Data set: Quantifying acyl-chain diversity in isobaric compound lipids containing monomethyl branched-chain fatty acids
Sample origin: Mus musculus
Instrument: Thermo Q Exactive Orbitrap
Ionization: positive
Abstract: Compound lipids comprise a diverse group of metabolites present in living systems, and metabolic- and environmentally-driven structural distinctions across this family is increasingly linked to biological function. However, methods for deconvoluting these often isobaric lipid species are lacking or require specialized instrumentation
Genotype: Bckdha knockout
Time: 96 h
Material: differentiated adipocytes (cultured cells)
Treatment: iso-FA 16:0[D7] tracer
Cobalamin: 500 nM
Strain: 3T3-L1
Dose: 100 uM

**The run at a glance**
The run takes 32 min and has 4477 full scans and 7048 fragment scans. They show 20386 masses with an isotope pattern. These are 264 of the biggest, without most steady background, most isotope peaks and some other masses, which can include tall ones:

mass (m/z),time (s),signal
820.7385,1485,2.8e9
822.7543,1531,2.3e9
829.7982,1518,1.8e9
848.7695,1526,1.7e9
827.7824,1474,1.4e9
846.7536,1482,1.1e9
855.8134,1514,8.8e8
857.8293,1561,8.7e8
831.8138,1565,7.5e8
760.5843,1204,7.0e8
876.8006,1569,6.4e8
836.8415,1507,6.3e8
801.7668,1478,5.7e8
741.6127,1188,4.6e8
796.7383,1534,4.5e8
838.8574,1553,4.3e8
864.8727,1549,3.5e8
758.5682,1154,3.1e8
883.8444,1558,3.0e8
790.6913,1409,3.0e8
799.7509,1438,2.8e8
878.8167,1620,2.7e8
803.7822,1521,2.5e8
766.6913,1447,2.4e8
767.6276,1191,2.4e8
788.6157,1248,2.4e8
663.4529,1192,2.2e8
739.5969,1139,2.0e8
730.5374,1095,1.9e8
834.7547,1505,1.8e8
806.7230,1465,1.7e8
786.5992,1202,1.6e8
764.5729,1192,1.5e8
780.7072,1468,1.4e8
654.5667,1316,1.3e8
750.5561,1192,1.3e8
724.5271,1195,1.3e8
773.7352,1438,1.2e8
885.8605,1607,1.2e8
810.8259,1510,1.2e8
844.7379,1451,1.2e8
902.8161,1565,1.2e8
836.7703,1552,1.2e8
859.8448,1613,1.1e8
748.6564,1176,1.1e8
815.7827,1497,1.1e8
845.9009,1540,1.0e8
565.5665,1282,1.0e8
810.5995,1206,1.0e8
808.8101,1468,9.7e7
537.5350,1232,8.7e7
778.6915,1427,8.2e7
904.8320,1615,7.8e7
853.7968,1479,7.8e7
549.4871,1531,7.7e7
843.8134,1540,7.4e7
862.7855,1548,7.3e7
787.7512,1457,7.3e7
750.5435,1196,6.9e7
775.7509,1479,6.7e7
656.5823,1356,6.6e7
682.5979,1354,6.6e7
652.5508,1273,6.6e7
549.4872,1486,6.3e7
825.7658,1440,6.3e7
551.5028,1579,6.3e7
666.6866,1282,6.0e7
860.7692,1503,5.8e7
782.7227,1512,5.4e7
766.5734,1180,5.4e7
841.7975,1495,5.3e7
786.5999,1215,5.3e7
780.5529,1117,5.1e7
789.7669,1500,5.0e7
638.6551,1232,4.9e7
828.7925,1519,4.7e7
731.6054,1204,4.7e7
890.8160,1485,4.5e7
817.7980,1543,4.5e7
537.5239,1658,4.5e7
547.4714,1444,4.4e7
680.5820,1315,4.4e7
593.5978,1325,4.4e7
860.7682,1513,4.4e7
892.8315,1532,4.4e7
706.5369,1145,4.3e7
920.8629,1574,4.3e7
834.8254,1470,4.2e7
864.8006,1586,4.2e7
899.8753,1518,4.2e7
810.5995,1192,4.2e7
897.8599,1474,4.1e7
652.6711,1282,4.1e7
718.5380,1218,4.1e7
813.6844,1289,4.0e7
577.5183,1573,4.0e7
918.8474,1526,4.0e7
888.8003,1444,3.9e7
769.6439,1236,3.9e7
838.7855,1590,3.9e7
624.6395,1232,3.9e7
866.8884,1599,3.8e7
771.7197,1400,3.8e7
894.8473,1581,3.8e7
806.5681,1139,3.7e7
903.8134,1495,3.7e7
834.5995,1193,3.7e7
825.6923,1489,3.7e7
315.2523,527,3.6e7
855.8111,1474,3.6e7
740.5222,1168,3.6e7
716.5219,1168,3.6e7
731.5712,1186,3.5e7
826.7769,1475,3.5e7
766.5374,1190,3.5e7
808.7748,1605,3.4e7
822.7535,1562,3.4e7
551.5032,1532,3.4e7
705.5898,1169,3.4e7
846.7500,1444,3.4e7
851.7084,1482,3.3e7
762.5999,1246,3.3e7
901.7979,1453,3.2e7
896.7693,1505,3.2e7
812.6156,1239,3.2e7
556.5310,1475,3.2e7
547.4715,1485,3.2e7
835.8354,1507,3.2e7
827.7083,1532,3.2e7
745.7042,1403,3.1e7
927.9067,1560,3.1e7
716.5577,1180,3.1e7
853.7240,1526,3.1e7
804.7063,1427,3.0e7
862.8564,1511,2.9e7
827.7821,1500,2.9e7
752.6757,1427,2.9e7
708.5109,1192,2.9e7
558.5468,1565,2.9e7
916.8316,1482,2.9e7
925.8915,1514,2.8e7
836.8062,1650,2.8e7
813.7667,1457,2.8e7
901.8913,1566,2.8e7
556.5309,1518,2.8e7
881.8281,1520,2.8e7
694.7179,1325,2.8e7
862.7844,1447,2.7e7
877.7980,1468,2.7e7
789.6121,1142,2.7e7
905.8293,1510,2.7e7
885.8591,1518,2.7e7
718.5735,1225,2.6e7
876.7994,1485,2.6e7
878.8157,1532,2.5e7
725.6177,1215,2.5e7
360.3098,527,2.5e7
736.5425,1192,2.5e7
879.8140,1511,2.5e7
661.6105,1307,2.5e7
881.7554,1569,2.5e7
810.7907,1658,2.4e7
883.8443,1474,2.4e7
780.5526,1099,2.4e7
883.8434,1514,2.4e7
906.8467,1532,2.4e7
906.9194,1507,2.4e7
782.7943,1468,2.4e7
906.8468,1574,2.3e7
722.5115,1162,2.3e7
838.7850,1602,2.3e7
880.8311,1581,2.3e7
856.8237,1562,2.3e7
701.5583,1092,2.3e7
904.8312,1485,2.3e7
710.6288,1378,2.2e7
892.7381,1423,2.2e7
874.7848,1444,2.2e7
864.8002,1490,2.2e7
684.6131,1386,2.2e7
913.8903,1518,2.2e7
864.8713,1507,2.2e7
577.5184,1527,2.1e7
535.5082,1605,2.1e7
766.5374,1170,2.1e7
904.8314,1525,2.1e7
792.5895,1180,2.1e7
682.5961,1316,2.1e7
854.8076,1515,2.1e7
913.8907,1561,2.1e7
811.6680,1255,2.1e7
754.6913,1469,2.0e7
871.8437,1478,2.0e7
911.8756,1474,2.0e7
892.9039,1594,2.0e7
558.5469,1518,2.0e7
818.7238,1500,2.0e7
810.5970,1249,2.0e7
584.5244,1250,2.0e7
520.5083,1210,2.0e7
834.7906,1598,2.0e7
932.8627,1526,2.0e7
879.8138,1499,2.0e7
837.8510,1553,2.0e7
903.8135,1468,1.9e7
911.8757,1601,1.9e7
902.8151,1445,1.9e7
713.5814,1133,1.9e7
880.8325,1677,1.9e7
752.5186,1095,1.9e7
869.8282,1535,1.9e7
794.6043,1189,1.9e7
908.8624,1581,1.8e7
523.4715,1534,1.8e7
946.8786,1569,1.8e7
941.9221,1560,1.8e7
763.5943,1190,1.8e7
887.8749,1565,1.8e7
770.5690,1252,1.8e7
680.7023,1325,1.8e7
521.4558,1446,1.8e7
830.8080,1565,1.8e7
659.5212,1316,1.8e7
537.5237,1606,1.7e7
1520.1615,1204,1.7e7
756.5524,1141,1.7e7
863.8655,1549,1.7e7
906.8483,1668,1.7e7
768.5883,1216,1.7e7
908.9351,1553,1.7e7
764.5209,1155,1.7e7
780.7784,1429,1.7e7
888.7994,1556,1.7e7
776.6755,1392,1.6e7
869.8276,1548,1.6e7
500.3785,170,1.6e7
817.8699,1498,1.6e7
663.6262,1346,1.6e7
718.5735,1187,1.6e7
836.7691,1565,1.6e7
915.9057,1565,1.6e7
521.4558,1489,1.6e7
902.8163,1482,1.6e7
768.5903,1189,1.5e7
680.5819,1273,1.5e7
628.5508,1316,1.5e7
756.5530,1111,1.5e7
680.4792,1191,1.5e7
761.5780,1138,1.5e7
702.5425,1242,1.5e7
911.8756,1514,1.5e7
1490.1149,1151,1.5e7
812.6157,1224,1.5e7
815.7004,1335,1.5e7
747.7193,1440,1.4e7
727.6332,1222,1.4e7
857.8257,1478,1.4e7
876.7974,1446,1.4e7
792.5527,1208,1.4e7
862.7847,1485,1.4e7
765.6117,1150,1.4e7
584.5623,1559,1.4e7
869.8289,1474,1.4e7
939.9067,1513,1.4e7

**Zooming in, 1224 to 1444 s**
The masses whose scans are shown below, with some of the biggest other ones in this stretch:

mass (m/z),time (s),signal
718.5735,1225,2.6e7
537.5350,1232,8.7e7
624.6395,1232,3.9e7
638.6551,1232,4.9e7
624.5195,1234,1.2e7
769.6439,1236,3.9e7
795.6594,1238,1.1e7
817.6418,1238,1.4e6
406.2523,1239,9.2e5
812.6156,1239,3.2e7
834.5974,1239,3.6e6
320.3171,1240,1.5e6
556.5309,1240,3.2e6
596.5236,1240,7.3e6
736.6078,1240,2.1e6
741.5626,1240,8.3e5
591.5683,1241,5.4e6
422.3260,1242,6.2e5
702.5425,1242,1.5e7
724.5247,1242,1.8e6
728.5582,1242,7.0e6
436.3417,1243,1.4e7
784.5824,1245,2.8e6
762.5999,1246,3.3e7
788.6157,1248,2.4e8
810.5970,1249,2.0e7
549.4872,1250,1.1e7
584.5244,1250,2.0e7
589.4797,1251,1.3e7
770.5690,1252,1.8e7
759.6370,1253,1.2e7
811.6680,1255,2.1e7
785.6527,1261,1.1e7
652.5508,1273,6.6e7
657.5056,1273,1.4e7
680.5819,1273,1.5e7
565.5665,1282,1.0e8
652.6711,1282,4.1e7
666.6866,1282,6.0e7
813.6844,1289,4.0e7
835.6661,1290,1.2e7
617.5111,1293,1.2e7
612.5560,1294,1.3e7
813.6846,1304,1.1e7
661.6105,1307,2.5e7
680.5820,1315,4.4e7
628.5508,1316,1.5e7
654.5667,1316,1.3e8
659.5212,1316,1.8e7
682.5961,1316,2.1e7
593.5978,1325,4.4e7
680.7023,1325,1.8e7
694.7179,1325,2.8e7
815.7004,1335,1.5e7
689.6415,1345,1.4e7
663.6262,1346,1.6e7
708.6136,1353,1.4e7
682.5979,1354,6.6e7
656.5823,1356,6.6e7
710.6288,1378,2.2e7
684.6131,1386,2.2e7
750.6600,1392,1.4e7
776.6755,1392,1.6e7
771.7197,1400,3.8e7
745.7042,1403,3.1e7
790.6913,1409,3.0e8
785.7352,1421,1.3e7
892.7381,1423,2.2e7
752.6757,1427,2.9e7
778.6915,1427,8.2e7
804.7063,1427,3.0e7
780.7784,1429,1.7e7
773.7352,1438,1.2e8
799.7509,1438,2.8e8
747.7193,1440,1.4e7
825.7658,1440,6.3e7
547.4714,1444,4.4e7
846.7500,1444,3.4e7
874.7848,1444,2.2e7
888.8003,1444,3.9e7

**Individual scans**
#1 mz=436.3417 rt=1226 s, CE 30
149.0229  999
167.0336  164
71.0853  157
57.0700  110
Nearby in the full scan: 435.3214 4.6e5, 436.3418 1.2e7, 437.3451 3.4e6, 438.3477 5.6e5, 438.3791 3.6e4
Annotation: Ion C26H46NO4+, likely [M+NH4]+ of C26H42O4; structure open. (p = 0.93).
Ranked candidates for C26H42O4 [M+NH4]+:
  11% Dinonyl phthalate, CCCCCCCCCOC(=O)c1ccccc1C(=O)OCCCCCCCCC
  5% Octyl decyl phthalate, CCCCCCCCCCOC(=O)c1ccccc1C(=O)OCCCCCCCC
  4% 1-O-heptyl 2-O-undecyl benzene-1,2-dicarboxylate, CCCCCCCCCCCOC(=O)c1ccccc1C(=O)OCCCCCCC
  3% bis(2-ethylheptyl) benzene-1,2-dicarboxylate, CCCCCC(CC)COC(=O)c1ccccc1C(=O)OCC(CC)CCCCC
  77% none of these

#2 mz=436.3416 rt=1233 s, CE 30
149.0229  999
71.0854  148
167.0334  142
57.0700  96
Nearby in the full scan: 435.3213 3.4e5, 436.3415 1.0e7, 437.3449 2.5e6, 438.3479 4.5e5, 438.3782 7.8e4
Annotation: Ion C26H46NO4+, likely [M+NH4]+ of C26H42O4; structure open. (p = 0.93). Class: Benzene and substituted derivatives.
Ranked candidates for C26H42O4 [M+NH4]+:
  11% Dinonyl phthalate, CCCCCCCCCOC(=O)c1ccccc1C(=O)OCCCCCCCCC
  5% Octyl decyl phthalate, CCCCCCCCCCOC(=O)c1ccccc1C(=O)OCCCCCCCC
  4% 1-O-heptyl 2-O-undecyl benzene-1,2-dicarboxylate, CCCCCCCCCCCOC(=O)c1ccccc1C(=O)OCCCCCCC
  3% bis(2-ethylheptyl) benzene-1,2-dicarboxylate, CCCCCC(CC)COC(=O)c1ccccc1C(=O)OCC(CC)CCCCC
  77% none of these

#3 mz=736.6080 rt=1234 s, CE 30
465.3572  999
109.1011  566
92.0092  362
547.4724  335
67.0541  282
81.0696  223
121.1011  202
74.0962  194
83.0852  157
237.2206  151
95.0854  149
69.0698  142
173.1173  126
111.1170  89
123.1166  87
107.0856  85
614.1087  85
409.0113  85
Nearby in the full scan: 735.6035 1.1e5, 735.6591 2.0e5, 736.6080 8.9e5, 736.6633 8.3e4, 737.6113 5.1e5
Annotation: Tentative composition C44H82NO7+.

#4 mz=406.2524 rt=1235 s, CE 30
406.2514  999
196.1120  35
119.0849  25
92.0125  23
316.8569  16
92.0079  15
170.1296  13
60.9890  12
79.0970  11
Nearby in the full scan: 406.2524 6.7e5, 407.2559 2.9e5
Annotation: Tentative composition C30H32N+. A better scan would help confirm this.

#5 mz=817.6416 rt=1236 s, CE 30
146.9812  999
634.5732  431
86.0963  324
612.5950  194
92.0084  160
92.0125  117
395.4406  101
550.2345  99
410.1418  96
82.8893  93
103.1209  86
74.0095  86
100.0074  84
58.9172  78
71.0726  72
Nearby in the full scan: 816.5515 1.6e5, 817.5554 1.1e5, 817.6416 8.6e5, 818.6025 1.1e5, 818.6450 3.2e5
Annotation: Tentative composition C45H90N2O8P+.

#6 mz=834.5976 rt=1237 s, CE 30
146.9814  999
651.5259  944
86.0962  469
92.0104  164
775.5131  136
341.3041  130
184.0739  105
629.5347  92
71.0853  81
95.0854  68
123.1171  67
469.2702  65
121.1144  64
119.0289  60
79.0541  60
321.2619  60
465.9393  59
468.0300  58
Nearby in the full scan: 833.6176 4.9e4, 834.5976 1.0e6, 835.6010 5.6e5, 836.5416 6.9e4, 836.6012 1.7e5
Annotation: Ion C46H86NNaO8P+, likely [M+Na]+ of C46H86NO8P; structure open. (p = 0.78) Class: Glycerophospholipids. A better scan would help confirm this.

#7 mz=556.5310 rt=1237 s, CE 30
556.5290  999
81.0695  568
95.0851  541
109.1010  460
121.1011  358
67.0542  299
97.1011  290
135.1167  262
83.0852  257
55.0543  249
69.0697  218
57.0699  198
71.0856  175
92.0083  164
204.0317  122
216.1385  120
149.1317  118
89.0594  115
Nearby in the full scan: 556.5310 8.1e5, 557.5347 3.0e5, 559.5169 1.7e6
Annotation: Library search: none. Ranked ion formulas (unconfirmed): C34H70NO4+, score 0.57. Low-mass fragments fit 121.1011 C9H13+, 109.1010 C8H13+, 95.0851 C7H11+, 81.0695 C6H9+, 67.0542 C5H7+.

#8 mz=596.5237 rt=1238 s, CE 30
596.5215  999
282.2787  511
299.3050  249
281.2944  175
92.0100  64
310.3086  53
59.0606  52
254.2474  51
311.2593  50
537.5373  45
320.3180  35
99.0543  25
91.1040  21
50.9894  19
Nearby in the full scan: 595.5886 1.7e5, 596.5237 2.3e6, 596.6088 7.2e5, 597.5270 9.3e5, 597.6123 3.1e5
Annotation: Composition C36H70NO5+; not identified further. (p = 0.98) Class: Glycerolipids. A better scan would help confirm this.

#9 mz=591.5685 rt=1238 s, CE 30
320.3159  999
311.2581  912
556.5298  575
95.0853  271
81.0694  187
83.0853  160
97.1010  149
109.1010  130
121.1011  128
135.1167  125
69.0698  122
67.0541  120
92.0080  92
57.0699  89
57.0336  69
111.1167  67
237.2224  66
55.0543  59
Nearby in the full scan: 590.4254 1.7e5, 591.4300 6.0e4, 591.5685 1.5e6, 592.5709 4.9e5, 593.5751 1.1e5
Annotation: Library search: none. No formula scored well. Mass differences fit H2O + NH3 to 556.5298. Low-mass fragments fit 109.1010 C8H13+, 97.1010 C7H13+, 95.0853 C7H11+, 83.0853 C6H11+, 81.0694 C6H9+.

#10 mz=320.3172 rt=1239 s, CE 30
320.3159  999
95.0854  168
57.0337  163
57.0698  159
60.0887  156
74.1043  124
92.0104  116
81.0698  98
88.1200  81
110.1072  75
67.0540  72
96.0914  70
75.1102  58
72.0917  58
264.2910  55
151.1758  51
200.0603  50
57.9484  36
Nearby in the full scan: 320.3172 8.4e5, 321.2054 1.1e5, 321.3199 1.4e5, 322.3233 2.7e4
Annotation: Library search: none. No formula scored well. Low-mass fragments fit 95.0854 C7H11+, 81.0698 C6H9+, 67.0540 C5H7+, 57.0698 C4H9+, 57.0337 C3H5O+.

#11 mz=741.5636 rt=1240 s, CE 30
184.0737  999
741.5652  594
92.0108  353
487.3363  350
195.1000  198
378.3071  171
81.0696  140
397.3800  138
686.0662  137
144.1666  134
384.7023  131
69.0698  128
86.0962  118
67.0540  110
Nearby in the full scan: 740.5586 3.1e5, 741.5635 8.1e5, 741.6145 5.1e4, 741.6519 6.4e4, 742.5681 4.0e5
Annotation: Tentative composition C42H79NO7P+. The selected precursor is its M+1 isotope peak. (p = 0.85)

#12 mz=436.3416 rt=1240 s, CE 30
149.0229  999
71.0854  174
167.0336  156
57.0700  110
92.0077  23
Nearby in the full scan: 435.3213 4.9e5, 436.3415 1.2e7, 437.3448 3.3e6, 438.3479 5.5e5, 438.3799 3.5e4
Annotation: Fragments: 167.0336 C8H7O4+, 149.0229 C8H5O3+, 71.0854 C5H11+. Ion C26H46NO4+, likely [M+NH4]+ of C26H42O4; structure open. (p = 0.93).
Ranked candidates for C26H42O4 [M+NH4]+:
  11% Dinonyl phthalate, CCCCCCCCCOC(=O)c1ccccc1C(=O)OCCCCCCCCC
  5% Octyl decyl phthalate, CCCCCCCCCCOC(=O)c1ccccc1C(=O)OCCCCCCCC
  4% 1-O-heptyl 2-O-undecyl benzene-1,2-dicarboxylate, CCCCCCCCCCCOC(=O)c1ccccc1C(=O)OCCCCCCC
  3% bis(2-ethylheptyl) benzene-1,2-dicarboxylate, CCCCCC(CC)COC(=O)c1ccccc1C(=O)OCC(CC)CCCCC
  77% none of these

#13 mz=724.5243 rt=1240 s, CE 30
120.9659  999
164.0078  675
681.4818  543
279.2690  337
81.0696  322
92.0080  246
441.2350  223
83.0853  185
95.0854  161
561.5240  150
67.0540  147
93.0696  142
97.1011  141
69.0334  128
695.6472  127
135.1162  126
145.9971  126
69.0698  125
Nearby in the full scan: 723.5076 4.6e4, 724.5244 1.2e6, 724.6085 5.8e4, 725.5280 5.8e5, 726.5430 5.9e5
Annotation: Tentative composition C39H76NNaO7P+. (p = 0.83) Class: Glycerophospholipids.

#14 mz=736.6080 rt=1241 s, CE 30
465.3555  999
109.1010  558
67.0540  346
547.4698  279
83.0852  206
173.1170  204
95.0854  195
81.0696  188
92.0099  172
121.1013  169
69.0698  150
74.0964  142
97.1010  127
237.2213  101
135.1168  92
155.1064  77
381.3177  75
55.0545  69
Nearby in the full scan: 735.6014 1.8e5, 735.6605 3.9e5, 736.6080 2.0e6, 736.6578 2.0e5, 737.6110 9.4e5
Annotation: Tentative composition C44H82NO7+.

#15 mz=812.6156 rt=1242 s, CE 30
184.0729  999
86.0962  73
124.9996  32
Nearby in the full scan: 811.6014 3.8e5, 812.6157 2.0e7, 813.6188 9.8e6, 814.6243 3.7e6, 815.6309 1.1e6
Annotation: Appears at about the same time as scan 6, and the two masses fit one molecule, C46H86NO8P, as [M+Na]+ there and [M+H]+ here. Fragment formulas: 184.0729 C5H15NO4P+, 86.0962 C5H12N+. [M+H]+ of PC 38:3, C46H86NO8P. (p = 0.98)

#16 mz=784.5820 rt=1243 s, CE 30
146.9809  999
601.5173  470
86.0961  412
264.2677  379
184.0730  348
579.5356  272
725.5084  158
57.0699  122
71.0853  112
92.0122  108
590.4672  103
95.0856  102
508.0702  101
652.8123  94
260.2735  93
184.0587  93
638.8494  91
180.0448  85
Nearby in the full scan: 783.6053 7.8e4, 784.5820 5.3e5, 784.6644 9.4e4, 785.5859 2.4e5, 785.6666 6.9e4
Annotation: Composition C42H84NNaO8P+; not identified further. (p = 0.95) Class: Glycerophospholipids.

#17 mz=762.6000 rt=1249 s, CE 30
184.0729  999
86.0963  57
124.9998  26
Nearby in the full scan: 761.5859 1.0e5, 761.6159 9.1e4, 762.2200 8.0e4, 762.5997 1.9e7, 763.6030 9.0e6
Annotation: Fragment formulas: 184.0729 C5H15NO4P+, 86.0963 C5H12N+. Fragments are those of a phosphatidylcholine. Mass fits PC 34:0, C42H84NO8P, as [M+H]+.

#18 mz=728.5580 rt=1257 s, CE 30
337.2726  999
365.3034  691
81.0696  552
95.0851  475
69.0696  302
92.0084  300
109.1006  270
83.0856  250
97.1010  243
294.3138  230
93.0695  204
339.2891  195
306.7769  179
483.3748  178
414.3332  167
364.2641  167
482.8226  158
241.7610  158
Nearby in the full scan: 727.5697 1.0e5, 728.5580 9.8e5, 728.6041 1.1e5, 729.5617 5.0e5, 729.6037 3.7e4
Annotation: Composition C41H79NO7P+; not identified further. (p = 0.99) Class: Glycerophospholipids.

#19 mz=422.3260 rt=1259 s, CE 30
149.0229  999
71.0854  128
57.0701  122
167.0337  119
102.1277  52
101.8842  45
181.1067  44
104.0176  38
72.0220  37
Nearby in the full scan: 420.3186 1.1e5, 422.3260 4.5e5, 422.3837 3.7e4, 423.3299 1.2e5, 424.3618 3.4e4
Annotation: Ion C25H44NO4+, likely [M+NH4]+ of C25H40O4; structure open. (p = 0.93) Class: Benzene and substituted derivatives.

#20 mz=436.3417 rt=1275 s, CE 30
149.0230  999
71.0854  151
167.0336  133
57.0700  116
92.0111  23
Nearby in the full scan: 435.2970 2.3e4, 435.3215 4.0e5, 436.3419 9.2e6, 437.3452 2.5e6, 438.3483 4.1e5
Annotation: Ion C26H46NO4+, likely [M+NH4]+ of C26H42O4; structure open. (p = 0.93). Class: Benzene and substituted derivatives.
Ranked candidates for C26H42O4 [M+NH4]+:
  11% Dinonyl phthalate, CCCCCCCCCOC(=O)c1ccccc1C(=O)OCCCCCCCCC
  5% Octyl decyl phthalate, CCCCCCCCCCOC(=O)c1ccccc1C(=O)OCCCCCCCC
  4% 1-O-heptyl 2-O-undecyl benzene-1,2-dicarboxylate, CCCCCCCCCCCOC(=O)c1ccccc1C(=O)OCCCCCCC
  3% bis(2-ethylheptyl) benzene-1,2-dicarboxylate, CCCCCC(CC)COC(=O)c1ccccc1C(=O)OCC(CC)CCCCC
  77% none of these

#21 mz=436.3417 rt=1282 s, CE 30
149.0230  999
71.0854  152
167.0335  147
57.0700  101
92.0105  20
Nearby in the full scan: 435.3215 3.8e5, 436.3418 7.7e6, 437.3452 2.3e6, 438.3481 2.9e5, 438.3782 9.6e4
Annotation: Peaks explained: 167.0335 C8H7O4+, 149.0230 C8H5O3+, 71.0854 C5H11+, 57.0700 C4H9+. Ion C26H46NO4+, likely [M+NH4]+ of C26H42O4; structure open. (p = 0.93). Class: Benzene and substituted derivatives.
Ranked candidates for C26H42O4 [M+NH4]+:
  11% Dinonyl phthalate, CCCCCCCCCOC(=O)c1ccccc1C(=O)OCCCCCCCCC
  5% Octyl decyl phthalate, CCCCCCCCCCOC(=O)c1ccccc1C(=O)OCCCCCCCC
  4% 1-O-heptyl 2-O-undecyl benzene-1,2-dicarboxylate, CCCCCCCCCCCOC(=O)c1ccccc1C(=O)OCCCCCCC
  3% bis(2-ethylheptyl) benzene-1,2-dicarboxylate, CCCCCC(CC)COC(=O)c1ccccc1C(=O)OCC(CC)CCCCC
  77% none of these

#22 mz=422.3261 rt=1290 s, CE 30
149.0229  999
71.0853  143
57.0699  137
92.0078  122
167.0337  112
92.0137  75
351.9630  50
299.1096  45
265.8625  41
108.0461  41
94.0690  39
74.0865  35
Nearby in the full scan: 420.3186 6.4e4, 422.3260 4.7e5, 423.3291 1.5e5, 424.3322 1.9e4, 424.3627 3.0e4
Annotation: Ion C25H44NO4+, likely [M+NH4]+ of C25H40O4; structure open. (p = 0.92) Class: Benzene and substituted derivatives.

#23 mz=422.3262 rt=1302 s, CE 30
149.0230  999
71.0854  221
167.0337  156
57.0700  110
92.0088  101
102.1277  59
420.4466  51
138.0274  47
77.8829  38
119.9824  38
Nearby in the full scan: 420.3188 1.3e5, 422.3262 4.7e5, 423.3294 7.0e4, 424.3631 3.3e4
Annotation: Ion C25H44NO4+, likely [M+NH4]+ of C25H40O4; structure open. (p = 0.93)

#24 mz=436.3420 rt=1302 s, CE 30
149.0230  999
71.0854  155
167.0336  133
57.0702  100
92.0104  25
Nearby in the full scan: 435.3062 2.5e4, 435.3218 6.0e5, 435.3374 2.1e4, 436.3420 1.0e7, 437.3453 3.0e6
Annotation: Ion C26H46NO4+, likely [M+NH4]+ of C26H42O4; structure open. (p = 0.93). Class: Benzene and substituted derivatives.
Ranked candidates for C26H42O4 [M+NH4]+:
  11% Dinonyl phthalate, CCCCCCCCCOC(=O)c1ccccc1C(=O)OCCCCCCCCC
  5% Octyl decyl phthalate, CCCCCCCCCCOC(=O)c1ccccc1C(=O)OCCCCCCCC
  4% 1-O-heptyl 2-O-undecyl benzene-1,2-dicarboxylate, CCCCCCCCCCCOC(=O)c1ccccc1C(=O)OCCCCCCC
  3% bis(2-ethylheptyl) benzene-1,2-dicarboxylate, CCCCCC(CC)COC(=O)c1ccccc1C(=O)OCC(CC)CCCCC
  77% none of these

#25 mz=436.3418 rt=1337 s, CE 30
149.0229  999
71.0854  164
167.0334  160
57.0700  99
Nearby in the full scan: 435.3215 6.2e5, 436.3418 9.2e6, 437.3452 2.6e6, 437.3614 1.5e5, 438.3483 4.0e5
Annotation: Assigned ions: 167.0334 C8H7O4+, 149.0229 C8H5O3+, 71.0854 C5H11+, 57.0700 C4H9+. Ion C26H46NO4+, likely [M+NH4]+ of C26H42O4; structure open. (p = 0.93). Class: Benzene and substituted derivatives.
Ranked candidates for C26H42O4 [M+NH4]+:
  11% Dinonyl phthalate, CCCCCCCCCOC(=O)c1ccccc1C(=O)OCCCCCCCCC
  5% Octyl decyl phthalate, CCCCCCCCCCOC(=O)c1ccccc1C(=O)OCCCCCCCC
  4% 1-O-heptyl 2-O-undecyl benzene-1,2-dicarboxylate, CCCCCCCCCCCOC(=O)c1ccccc1C(=O)OCCCCCCC
  3% bis(2-ethylheptyl) benzene-1,2-dicarboxylate, CCCCCC(CC)COC(=O)c1ccccc1C(=O)OCC(CC)CCCCC
  77% none of these

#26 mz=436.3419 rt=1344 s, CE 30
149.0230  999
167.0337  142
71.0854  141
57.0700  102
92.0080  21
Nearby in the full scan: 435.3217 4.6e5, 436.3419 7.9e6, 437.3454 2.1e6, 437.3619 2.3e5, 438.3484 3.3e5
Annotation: Ion C26H46NO4+, likely [M+NH4]+ of C26H42O4; structure open. (p = 0.93). Class: Benzene and substituted derivatives.
Ranked candidates for C26H42O4 [M+NH4]+:
  11% Dinonyl phthalate, CCCCCCCCCOC(=O)c1ccccc1C(=O)OCCCCCCCCC
  5% Octyl decyl phthalate, CCCCCCCCCCOC(=O)c1ccccc1C(=O)OCCCCCCCC
  4% 1-O-heptyl 2-O-undecyl benzene-1,2-dicarboxylate, CCCCCCCCCCCOC(=O)c1ccccc1C(=O)OCCCCCCC
  3% bis(2-ethylheptyl) benzene-1,2-dicarboxylate, CCCCCC(CC)COC(=O)c1ccccc1C(=O)OCC(CC)CCCCC
  77% none of these

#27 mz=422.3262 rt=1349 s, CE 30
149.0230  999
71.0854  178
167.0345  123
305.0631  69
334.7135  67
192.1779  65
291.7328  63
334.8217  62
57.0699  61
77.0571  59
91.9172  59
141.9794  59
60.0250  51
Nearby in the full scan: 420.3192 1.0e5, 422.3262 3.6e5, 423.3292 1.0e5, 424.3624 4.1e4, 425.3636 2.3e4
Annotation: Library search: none. No formula scored well. Low-mass fragments fit 71.0854 C5H11+, 57.0699 C4H9+.

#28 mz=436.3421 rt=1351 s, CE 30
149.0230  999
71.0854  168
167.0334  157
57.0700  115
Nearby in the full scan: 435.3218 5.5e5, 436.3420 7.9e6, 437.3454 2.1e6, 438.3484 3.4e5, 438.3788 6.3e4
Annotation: Ion C26H46NO4+, likely [M+NH4]+ of C26H42O4; structure open. (p = 0.93). Class: Benzene and substituted derivatives.
Ranked candidates for C26H42O4 [M+NH4]+:
  11% Dinonyl phthalate, CCCCCCCCCOC(=O)c1ccccc1C(=O)OCCCCCCCCC
  5% Octyl decyl phthalate, CCCCCCCCCCOC(=O)c1ccccc1C(=O)OCCCCCCCC
  4% 1-O-heptyl 2-O-undecyl benzene-1,2-dicarboxylate, CCCCCCCCCCCOC(=O)c1ccccc1C(=O)OCCCCCCC
  3% bis(2-ethylheptyl) benzene-1,2-dicarboxylate, CCCCCC(CC)COC(=O)c1ccccc1C(=O)OCC(CC)CCCCC
  77% none of these

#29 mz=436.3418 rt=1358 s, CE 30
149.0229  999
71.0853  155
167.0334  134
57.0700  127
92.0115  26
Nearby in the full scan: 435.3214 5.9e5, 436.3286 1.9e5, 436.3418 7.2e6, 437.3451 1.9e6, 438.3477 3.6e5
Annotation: Assigned product ions: 167.0334 C8H7O4+, 149.0229 C8H5O3+, 71.0853 C5H11+, 57.0700 C4H9+. Ion C26H46NO4+, likely [M+NH4]+ of C26H42O4; structure open. (p = 0.92). Class: Benzene and substituted derivatives.
Ranked candidates for C26H42O4 [M+NH4]+:
  11% Dinonyl phthalate, CCCCCCCCCOC(=O)c1ccccc1C(=O)OCCCCCCCCC
  5% Octyl decyl phthalate, CCCCCCCCCCOC(=O)c1ccccc1C(=O)OCCCCCCCC
  4% 1-O-heptyl 2-O-undecyl benzene-1,2-dicarboxylate, CCCCCCCCCCCOC(=O)c1ccccc1C(=O)OCCCCCCC
  3% bis(2-ethylheptyl) benzene-1,2-dicarboxylate, CCCCCC(CC)COC(=O)c1ccccc1C(=O)OCC(CC)CCCCC
  77% none of these

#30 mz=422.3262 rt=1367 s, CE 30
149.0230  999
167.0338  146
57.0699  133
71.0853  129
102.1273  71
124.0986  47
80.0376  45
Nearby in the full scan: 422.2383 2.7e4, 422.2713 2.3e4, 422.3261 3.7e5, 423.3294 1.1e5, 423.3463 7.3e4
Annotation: Ion C25H44NO4+, likely [M+NH4]+ of C25H40O4; structure open. (p = 0.94)

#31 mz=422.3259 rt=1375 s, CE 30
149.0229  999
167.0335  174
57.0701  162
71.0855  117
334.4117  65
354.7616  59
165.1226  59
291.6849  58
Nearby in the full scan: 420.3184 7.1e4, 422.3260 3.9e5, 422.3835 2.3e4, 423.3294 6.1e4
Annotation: Fragment formulas: 167.0335 C8H7O4+, 149.0229 C8H5O3+, 71.0855 C5H11+, 57.0701 C4H9+. Ion C25H44NO4+, likely [M+NH4]+ of C25H40O4; structure open. (p = 0.93) Class: Benzene and substituted derivatives.

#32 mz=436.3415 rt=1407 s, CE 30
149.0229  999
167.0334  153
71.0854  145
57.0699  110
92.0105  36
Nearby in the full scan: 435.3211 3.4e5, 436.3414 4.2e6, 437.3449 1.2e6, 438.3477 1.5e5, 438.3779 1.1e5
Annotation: Ion C26H46NO4+, likely [M+NH4]+ of C26H42O4; structure open. (p = 0.93). Class: Benzene and substituted derivatives.
Ranked candidates for C26H42O4 [M+NH4]+:
  11% Dinonyl phthalate, CCCCCCCCCOC(=O)c1ccccc1C(=O)OCCCCCCCCC
  5% Octyl decyl phthalate, CCCCCCCCCCOC(=O)c1ccccc1C(=O)OCCCCCCCC
  4% 1-O-heptyl 2-O-undecyl benzene-1,2-dicarboxylate, CCCCCCCCCCCOC(=O)c1ccccc1C(=O)OCCCCCCC
  3% bis(2-ethylheptyl) benzene-1,2-dicarboxylate, CCCCCC(CC)COC(=O)c1ccccc1C(=O)OCC(CC)CCCCC
  77% none of these

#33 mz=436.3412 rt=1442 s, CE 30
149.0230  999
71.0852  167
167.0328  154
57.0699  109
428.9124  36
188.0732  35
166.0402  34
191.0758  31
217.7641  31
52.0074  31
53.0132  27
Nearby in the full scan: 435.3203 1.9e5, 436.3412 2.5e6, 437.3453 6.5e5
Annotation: Fragments: 149.0230 C8H5O3+, 71.0852 C5H11+. Ion C26H46NO4+, likely [M+NH4]+ of C26H42O4; structure open. (p = 0.92). Class: Benzene and substituted derivatives.
Ranked candidates for C26H42O4 [M+NH4]+:
  11% Dinonyl phthalate, CCCCCCCCCOC(=O)c1ccccc1C(=O)OCCCCCCCCC
  5% Octyl decyl phthalate, CCCCCCCCCCOC(=O)c1ccccc1C(=O)OCCCCCCCC
  4% 1-O-heptyl 2-O-undecyl benzene-1,2-dicarboxylate, CCCCCCCCCCCOC(=O)c1ccccc1C(=O)OCCCCCCC
  3% bis(2-ethylheptyl) benzene-1,2-dicarboxylate, CCCCCC(CC)COC(=O)c1ccccc1C(=O)OCC(CC)CCCCC
  77% none of these

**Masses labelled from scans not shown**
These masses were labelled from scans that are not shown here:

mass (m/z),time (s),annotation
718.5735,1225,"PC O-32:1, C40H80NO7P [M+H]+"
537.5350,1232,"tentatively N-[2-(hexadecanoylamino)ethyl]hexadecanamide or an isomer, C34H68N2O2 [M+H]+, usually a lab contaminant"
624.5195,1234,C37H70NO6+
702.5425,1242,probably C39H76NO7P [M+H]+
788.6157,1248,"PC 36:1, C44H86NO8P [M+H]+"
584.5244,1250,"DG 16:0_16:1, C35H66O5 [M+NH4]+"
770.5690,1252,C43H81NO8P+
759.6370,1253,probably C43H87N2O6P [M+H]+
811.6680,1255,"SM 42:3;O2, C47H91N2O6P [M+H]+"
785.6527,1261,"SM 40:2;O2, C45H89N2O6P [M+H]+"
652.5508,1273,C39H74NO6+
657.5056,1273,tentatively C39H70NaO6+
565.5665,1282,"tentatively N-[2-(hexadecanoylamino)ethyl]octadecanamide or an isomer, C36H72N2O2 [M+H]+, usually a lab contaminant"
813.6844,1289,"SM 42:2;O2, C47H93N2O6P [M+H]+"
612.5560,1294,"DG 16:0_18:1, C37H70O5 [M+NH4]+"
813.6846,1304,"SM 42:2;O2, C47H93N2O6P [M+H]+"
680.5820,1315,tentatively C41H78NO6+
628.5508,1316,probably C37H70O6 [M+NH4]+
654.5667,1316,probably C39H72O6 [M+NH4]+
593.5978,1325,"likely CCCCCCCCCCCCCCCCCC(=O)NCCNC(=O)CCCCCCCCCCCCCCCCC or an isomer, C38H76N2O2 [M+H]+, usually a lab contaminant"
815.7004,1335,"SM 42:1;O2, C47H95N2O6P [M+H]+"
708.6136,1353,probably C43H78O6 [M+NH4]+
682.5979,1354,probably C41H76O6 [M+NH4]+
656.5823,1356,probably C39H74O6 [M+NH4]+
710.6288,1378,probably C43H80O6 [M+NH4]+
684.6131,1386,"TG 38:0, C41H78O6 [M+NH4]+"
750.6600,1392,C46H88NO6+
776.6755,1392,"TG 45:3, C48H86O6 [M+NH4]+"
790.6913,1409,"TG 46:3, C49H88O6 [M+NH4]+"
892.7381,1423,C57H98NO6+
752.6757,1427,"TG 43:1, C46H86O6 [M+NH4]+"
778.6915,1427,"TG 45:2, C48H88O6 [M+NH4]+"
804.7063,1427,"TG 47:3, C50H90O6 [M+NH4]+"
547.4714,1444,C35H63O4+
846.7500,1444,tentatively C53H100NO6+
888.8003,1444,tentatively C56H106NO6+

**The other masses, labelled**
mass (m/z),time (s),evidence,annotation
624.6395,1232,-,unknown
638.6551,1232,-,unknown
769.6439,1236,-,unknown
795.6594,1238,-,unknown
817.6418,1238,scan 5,tentatively C45H90N2O8P+
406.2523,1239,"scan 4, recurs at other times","tentatively C30H32N+ (perhaps background, or a peak's tail)"
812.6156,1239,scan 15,"PC 38:3, C46H86NO8P [M+H]+"
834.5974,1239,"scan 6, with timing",probably [M+Na]+ of the molecule that gives 812.6156 (PC 38:3)
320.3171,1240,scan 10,unknown
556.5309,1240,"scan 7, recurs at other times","unknown (perhaps background, or a peak's tail)"
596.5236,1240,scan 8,probably C36H70NO5+
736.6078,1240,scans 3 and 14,tentatively C44H82NO7+
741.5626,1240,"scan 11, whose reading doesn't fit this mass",unknown
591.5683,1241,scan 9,unknown
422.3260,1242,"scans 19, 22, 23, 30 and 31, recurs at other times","probably C25H40O4 [M+NH4]+ (perhaps background, or a peak's tail)"
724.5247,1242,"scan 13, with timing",probably [M+Na]+ of the molecule that gives 702.5425 (C39H76NO7P)
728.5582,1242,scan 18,C41H79NO7P+
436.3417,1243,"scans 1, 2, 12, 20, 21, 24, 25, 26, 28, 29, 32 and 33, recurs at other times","probably C26H42O4 [M+NH4]+ (perhaps background, or a peak's tail)"
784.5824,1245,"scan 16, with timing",probably [M+Na]+ of the molecule that gives 762.5999 (PC 34:0)
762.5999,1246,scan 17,"PC 34:0, C42H84NO8P [M+H]+"
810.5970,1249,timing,probably [M+Na]+ of the molecule that gives 788.6157 (PC 36:1)
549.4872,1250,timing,probably [M+H-H2O]+ of the molecule that gives 584.5244 (DG 16:0_16:1)
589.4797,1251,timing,probably [M+Na]+ of the molecule that gives 584.5244 (DG 16:0_16:1)
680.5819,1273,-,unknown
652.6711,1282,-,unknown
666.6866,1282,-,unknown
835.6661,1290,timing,probably [M+Na]+ of the molecule that gives 813.6844 (SM 42:2;O2)
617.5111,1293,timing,probably [M+Na]+ of the molecule that gives 612.5560 (DG 16:0_18:1)
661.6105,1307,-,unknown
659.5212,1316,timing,probably [M+Na]+ of the molecule that gives 654.5667 (C39H72O6)
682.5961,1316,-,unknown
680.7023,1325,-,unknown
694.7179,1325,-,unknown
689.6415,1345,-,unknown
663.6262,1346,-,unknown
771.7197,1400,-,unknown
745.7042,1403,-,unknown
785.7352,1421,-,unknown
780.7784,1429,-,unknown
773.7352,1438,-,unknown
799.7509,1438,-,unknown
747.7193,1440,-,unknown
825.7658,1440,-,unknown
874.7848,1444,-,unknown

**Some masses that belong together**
- At 1239 s, 2 masses probably come from one molecule, PC 38:3 (C46H86NO8P): 812.6156 [M+H]+ and 834.5974 [M+Na]+.
- At 1242 s, 2 masses probably come from one molecule, C39H76NO7P: 702.5425 [M+H]+ and 724.5247 [M+Na]+.
- At 1246 s, 2 masses probably come from one molecule, PC 34:0 (C42H84NO8P): 762.5999 [M+H]+ and 784.5824 [M+Na]+.
- At 1248 s, 2 masses probably come from one molecule, PC 36:1 (C44H86NO8P): 788.6157 [M+H]+ and 810.5970 [M+Na]+.
- At 1250 s, 3 masses probably come from one molecule, DG 16:0_16:1 (C35H66O5): 584.5244 [M+NH4]+, 589.4797 [M+Na]+ and 549.4872 [M+H-H2O]+.
- At 1289 s, 2 masses probably come from one molecule, SM 42:2;O2 (C47H93N2O6P): 813.6844 [M+H]+ and 835.6661 [M+Na]+.
- At 1294 s, 2 masses probably come from one molecule, DG 16:0_18:1 (C37H70O5): 612.5560 [M+NH4]+ and 617.5111 [M+Na]+.
- At 1316 s, 2 masses probably come from one molecule, C39H72O6: 654.5667 [M+NH4]+ and 659.5212 [M+Na]+.